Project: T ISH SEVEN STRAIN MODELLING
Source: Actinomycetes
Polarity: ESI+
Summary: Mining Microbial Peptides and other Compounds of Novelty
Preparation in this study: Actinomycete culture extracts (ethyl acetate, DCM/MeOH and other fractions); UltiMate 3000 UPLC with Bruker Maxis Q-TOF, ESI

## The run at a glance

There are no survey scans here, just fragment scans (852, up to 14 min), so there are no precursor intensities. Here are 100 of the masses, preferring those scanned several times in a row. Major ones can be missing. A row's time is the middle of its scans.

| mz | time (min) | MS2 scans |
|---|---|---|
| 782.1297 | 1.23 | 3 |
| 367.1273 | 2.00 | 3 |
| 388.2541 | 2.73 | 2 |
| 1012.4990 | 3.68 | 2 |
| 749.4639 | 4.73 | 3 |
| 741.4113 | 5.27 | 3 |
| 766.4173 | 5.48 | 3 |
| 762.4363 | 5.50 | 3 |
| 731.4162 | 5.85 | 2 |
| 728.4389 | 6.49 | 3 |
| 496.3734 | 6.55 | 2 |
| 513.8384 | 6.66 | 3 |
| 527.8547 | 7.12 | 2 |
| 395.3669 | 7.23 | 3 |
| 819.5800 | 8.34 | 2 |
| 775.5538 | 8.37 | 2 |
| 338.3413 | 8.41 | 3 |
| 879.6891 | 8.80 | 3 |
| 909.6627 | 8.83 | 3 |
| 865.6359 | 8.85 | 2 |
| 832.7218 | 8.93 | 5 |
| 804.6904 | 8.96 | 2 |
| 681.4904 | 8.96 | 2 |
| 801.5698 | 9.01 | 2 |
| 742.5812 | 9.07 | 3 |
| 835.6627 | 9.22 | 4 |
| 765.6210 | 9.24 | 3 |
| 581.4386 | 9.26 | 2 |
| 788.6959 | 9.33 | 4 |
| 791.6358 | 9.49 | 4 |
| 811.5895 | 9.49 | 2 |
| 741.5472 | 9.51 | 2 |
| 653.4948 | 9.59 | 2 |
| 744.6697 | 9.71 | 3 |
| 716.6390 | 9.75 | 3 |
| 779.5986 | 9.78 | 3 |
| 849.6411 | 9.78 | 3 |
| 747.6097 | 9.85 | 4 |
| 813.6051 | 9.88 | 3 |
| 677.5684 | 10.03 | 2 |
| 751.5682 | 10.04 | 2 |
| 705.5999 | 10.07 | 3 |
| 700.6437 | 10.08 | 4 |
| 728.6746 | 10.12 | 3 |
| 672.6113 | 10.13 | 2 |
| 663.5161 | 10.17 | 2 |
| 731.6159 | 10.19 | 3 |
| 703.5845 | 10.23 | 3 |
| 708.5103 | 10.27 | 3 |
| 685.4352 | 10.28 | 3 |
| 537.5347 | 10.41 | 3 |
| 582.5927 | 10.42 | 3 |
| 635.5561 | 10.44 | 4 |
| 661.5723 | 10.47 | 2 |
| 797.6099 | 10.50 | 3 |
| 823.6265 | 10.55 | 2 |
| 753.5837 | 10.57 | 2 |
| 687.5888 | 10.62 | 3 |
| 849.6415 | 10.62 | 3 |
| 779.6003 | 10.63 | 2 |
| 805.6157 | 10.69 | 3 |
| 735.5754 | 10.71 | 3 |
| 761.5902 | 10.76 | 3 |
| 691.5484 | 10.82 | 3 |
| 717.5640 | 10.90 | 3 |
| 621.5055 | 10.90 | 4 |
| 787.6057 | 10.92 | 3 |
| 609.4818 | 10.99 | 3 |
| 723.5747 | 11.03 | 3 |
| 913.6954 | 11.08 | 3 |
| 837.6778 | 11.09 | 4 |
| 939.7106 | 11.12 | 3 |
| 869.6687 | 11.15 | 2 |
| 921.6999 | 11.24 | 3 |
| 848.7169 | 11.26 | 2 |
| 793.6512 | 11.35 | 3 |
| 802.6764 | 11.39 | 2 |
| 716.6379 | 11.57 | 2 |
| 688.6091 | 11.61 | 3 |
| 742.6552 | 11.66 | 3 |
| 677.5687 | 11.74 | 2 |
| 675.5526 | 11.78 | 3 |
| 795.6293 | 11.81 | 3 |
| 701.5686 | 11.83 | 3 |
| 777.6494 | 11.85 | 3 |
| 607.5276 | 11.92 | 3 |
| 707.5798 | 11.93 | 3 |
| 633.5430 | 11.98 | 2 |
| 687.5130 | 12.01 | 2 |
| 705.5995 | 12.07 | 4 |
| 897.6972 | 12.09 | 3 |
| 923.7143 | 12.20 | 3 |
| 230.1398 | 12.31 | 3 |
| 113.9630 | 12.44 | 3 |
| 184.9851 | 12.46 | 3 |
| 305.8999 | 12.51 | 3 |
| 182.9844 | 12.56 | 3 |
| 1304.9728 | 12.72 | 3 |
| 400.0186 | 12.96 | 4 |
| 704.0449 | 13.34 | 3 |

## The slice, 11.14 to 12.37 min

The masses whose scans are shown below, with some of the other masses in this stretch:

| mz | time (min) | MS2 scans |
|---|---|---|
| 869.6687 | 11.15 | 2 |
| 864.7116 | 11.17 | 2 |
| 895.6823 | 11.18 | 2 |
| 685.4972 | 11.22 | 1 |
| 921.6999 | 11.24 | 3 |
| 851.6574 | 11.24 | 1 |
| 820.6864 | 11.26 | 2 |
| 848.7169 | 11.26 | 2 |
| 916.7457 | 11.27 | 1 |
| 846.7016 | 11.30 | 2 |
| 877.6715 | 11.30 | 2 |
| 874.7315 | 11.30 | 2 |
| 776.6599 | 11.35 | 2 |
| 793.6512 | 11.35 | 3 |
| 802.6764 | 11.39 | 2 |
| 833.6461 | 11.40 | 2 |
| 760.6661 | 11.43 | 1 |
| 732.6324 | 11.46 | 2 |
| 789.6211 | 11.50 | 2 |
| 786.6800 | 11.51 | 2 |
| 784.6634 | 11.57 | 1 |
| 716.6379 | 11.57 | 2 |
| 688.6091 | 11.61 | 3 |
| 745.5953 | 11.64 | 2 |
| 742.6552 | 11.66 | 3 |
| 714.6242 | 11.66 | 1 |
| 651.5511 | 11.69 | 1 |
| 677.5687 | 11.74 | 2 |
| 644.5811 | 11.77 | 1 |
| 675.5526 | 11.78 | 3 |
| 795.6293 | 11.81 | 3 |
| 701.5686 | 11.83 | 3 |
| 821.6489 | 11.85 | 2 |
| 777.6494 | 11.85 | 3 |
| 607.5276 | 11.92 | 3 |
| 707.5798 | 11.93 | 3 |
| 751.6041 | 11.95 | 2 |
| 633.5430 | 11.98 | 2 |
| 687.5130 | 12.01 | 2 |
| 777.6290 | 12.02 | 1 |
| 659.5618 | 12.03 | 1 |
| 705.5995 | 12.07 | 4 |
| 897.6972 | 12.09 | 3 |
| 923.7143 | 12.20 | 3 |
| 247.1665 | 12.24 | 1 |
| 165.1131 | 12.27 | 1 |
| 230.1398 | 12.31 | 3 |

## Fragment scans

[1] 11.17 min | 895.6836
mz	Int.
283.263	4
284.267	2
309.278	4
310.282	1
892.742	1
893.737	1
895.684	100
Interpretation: Tentative composition C50H96NaO11+. This ion alone may not settle the call.
Annotated peaks:
- m/z 895.684 C50H96NaO11+ (precursor)
- m/z 283.263 C18H35O2+

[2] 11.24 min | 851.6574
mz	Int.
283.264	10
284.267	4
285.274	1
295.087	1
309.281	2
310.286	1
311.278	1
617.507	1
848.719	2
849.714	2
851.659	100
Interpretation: Likely formula C48H92O10 ([M+Na]+, ion C48H92NaO10+). Class: Glycerolipids. This ion alone may not settle the call.
Annotated peaks:
- m/z 851.659 C48H92NaO10+ (precursor)
- m/z 617.507 C37H70NaO5+
- m/z 309.281 C20H37O2+
- m/z 283.264 C18H35O2+

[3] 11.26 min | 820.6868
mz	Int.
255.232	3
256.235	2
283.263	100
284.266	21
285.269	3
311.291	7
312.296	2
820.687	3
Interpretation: [M+NH4]+ of C46H90O10; a weak lead is CCCCCCCCCCCCCCCC(=O)OCCOCCOCCOCCOCCOCCOCCOC(=O)CCCCCCCCCCCCCCC or something close to it.
Annotated peaks:
- m/z 820.687 C46H94NO10+ (precursor)
- m/z 311.291 C20H39O2+
- m/z 283.263 C18H35O2+

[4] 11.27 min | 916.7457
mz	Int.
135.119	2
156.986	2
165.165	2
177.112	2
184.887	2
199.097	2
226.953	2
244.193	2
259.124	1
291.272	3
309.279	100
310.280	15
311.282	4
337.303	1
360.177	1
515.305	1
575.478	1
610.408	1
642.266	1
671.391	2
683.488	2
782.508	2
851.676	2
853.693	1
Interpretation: Tentative composition C52H102NO11+.
Annotated peaks:
- m/z 309.279 C20H37O2+
Candidates for C52H98O11 [M+NH4]+, with the chance of each:
- CCCCCCCCC=CCCCCCCCC(=O)OCCOCCOCCOCCOCCOCCOCCOCCOC(=O)CCCCCCCC=CCCCCCCCC (in silico), p=22%
- something else, p=78%

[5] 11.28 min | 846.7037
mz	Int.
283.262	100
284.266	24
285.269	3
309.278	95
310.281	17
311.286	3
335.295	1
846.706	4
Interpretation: Elutes with scan 2, and together they fit one molecule, C48H92O10, as [M+Na]+ there and [M+NH4]+ here. So this ion is probably C48H96NO10+.
Annotated peaks:
- m/z 846.706 C48H96NO10+ (precursor)
- m/z 309.278 C20H37O2+
- m/z 283.262 C18H35O2+
Candidates for C48H92O10 [M+NH4]+, with the chance of each:
- CCCCCCCCC=CCCCCCCCC(=O)OCCOCCOCCOCCOCCOCCOCCOC(=O)CCCCCCCCCCCCCCC (in silico), p=22%
- something else, p=78%

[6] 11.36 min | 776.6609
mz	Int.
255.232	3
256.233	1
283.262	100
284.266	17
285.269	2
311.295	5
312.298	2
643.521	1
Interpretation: Tentative composition C44H90NO9+.
Annotated peaks:
- m/z 311.295 C20H39O2+
- m/z 283.262 C18H35O2+
Candidates for C44H86O9 [M+NH4]+, with the chance of each:
- CCCCCCCCCCCCCCCC(=O)OCCOCCOCCOCCOCCOCCOC(=O)CCCCCCCCCCCCCCC, p=45%
- something else, p=55%

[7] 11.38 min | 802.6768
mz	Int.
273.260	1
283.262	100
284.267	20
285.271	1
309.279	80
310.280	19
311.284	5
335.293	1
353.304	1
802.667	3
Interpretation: Likely formula C46H88O9 ([M+NH4]+, ion C46H92NO9+).
Annotated peaks:
- m/z 802.667 C46H92NO9+ (precursor)
- m/z 309.279 C20H37O2+
- m/z 283.262 C18H35O2+
Candidates for C46H88O9 [M+NH4]+, with the chance of each:
- CCCCCCCCC=CCCCCCCCC(=O)OCCOCCOCCOCCOCCOCCOC(=O)CCCCCCCCCCCCCCC (in silico), p=19%
- something else, p=81%

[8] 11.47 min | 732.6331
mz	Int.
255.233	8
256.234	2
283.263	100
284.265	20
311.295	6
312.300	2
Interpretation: Tentative composition C42H86NO8+.
Annotated peaks:
- m/z 311.295 C20H39O2+
- m/z 283.263 C18H35O2+
- m/z 255.233 C16H31O2+

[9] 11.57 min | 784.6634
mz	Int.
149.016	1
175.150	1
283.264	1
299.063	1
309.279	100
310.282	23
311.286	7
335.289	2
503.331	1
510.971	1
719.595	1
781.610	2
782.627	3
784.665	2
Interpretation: Tentative composition C46H90NO8+.
Annotated peaks:
- m/z 784.665 C46H90NO8+ (precursor)
- m/z 309.279 C20H37O2+
Candidates for C46H86O8 [M+NH4]+, with the chance of each:
- CCCCCCCCC=CCCCCCCCC(=O)OCCOCCOCCOCCOCCOC(=O)CCCCCCCC=CCCCCCCCC (in silico), p=16%
- something else, p=84%

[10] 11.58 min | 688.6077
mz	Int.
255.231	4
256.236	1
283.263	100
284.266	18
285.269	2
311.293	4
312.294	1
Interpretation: Likely formula C40H78O7 ([M+NH4]+, ion C40H82NO7+).
Annotated peaks:
- m/z 311.293 C20H39O2+
- m/z 283.263 C18H35O2+
- m/z 255.231 C16H31O2+
Candidates for C40H78O7 [M+NH4]+, with the chance of each:
- CCCCCCCCCCCCCCCC(=O)OCCOCCOCCOCCOC(=O)CCCCCCCCCCCCCCC, p=45%
- CCCCCCCCCCCCCCCCCC(=O)OCCOCCOCCOCCOC(=O)CCCCCCCCCCCCC (in silico), p=7%
- something else, p=48%

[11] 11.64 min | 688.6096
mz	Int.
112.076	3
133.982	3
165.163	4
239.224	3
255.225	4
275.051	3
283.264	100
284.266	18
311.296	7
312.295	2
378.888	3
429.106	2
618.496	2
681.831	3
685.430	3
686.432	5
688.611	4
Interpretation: Formula candidates: C40H82NO7+ 0.54. If C40H82NO7+: assigned product ions: 311.296 C20H39O2+, 283.264 C18H35O2+, 165.163 C12H21+.

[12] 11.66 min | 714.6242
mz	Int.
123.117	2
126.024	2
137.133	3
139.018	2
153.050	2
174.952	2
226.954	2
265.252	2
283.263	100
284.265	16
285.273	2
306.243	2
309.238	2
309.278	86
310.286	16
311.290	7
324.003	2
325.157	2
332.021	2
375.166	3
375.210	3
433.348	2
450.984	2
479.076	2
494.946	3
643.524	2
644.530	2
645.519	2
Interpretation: Likely formula C42H80O7 ([M+NH4]+, ion C42H84NO7+). Class: Glycerolipids.
Annotated peaks:
- m/z 309.278 C20H37O2+
- m/z 283.263 C18H35O2+
Candidates for C42H80O7 [M+NH4]+, with the chance of each:
- CCCCCCCCC=CCCCCCCCC(=O)OCCOCCOCCOCCOC(=O)CCCCCCCCCCCCCCC (in silico), p=24%
- something else, p=76%

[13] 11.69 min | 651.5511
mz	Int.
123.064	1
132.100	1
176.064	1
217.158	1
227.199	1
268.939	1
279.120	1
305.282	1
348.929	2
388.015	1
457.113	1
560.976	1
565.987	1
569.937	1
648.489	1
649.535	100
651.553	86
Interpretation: Formula candidates: C40H75O6+ 0.09.

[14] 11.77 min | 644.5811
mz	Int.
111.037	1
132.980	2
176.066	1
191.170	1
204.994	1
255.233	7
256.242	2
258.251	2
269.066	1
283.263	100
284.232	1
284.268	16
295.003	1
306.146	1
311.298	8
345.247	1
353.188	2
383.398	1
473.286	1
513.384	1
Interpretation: Likely formula C38H74O6 ([M+NH4]+, ion C38H78NO6+).
Annotated peaks:
- m/z 283.263 C18H35O2+
- m/z 255.233 C16H31O2+
Candidates for C38H74O6 [M+NH4]+, with the chance of each:
- 2-[2-(2-hexadecanoyloxyethoxy)ethoxy]ethyl hexadecanoate, CCCCCCCCCCCCCCCC(=O)OCCOCCOCCOC(=O)CCCCCCCCCCCCCCC, p=48%
- something else, p=52%

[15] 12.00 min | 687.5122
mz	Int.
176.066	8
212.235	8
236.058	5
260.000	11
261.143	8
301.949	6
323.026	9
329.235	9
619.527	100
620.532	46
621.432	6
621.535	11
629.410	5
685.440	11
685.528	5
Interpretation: Likely inorganic or metal-containing ion.

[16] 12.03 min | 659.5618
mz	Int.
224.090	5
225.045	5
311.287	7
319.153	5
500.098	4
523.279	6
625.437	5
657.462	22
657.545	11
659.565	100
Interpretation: Tentative composition C42H75O5+.

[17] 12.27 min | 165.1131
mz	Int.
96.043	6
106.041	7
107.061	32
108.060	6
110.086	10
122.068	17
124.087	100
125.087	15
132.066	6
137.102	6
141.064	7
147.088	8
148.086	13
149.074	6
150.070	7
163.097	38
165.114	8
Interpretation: Composition C8H13N4+; not identified further.
Annotated peaks:
- m/z 165.114 C8H13N4+ (precursor)
- m/z 148.086 C8H10N3+
- m/z 124.087 C6H10N3+
- m/z 107.061 C6H7N2+
- m/z 106.041 C5H4N3+

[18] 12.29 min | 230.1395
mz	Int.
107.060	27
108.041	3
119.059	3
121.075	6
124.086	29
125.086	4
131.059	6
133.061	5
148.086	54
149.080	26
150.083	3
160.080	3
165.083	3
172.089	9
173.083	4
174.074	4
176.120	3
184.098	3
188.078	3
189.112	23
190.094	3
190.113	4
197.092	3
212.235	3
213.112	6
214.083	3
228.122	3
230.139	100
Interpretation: Composition C12H16N5+; not identified further. Class: Diazines.
Annotated peaks:
- m/z 230.139 C12H16N5+ (precursor)
- m/z 213.112 C12H13N4+
- m/z 189.112 C10H13N4+
- m/z 148.086 C8H10N3+
- m/z 131.059 C8H7N2+
- m/z 124.086 C6H10N3+
- m/z 121.075 C7H9N2+
- m/z 119.059 C7H7N2+
- m/z 107.060 C6H7N2+

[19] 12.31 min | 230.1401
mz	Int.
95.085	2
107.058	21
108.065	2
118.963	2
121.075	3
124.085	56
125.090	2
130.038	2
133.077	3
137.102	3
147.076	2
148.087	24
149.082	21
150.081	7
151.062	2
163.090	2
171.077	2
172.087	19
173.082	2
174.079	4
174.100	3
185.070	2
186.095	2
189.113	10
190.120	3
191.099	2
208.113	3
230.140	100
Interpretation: Tentative composition C12H16N5+. This ion alone may not settle the call.

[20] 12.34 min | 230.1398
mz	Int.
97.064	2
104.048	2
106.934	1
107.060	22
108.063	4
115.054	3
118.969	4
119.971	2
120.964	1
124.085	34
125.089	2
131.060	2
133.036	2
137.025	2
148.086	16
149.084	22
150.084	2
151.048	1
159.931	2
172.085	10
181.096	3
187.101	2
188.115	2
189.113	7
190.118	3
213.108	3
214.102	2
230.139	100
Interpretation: Tentative composition C12H16N5+. The call may need more than this one scan.
Annotated peaks:
- m/z 230.139 C12H16N5+ (precursor)
- m/z 189.113 C10H13N4+
- m/z 172.085 C10H10N3+
- m/z 148.086 C8H10N3+
- m/z 131.060 C8H7N2+
- m/z 124.085 C6H10N3+
- m/z 115.054 C9H7+
- m/z 107.060 C6H7N2+
- m/z 104.048 C7H6N+

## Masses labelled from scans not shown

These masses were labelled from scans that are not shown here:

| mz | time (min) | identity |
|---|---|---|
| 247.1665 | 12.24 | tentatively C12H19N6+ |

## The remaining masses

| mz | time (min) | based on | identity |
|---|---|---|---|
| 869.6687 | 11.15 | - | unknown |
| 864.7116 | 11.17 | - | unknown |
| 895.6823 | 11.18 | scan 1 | tentatively C50H96NaO11+ |
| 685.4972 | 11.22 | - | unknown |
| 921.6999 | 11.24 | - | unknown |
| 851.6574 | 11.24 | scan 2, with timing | probably [M+Na]+ of the molecule that gives 846.7016 (C48H92O10) |
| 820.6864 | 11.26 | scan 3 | tentatively CCCCCCCCCCCCCCCC(=O)OCCOCCOCCOCCOCCOCCOCCOC(=O)CCCCCCCCCCCCCCC or an isomer, C46H90O10 [M+NH4]+, usually a lab contaminant |
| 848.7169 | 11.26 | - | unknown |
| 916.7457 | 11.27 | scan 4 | tentatively C52H102NO11+ |
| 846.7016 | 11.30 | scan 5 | probably C48H92O10 [M+NH4]+ |
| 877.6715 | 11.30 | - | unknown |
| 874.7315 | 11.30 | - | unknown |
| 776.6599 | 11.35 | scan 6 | tentatively C44H90NO9+ |
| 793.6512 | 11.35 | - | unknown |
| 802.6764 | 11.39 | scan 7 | probably C46H88O9 [M+NH4]+ |
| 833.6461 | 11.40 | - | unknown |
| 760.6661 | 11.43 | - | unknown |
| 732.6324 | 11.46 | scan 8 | tentatively C42H86NO8+ |
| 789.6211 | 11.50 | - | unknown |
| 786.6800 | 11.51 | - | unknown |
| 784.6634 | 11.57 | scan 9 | tentatively C46H90NO8+ |
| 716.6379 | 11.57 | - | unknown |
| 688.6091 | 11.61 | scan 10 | probably C40H78O7 [M+NH4]+ |
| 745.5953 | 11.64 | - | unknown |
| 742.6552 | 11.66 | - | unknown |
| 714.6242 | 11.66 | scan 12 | probably C42H80O7 [M+NH4]+ |
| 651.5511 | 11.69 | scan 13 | unknown |
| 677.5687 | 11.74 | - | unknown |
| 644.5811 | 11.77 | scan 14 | probably C38H74O6 [M+NH4]+ |
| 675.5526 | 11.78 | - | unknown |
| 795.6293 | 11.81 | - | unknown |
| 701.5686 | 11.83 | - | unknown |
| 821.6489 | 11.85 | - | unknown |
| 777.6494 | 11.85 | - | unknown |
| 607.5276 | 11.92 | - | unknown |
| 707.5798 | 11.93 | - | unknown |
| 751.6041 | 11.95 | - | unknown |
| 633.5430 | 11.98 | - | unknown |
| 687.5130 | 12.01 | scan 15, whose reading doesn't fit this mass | unknown |
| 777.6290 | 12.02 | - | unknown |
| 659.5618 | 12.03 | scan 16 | tentatively C42H75O5+ |
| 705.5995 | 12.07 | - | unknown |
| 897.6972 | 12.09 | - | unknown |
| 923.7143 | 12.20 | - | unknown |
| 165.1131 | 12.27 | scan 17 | C8H13N4+ |
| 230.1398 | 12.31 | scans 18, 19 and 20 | C12H16N5+ |

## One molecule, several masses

- At 11.30 min, 2 masses probably come from one molecule, C48H92O10: 846.7016 [M+NH4]+ and 851.6574 [M+Na]+.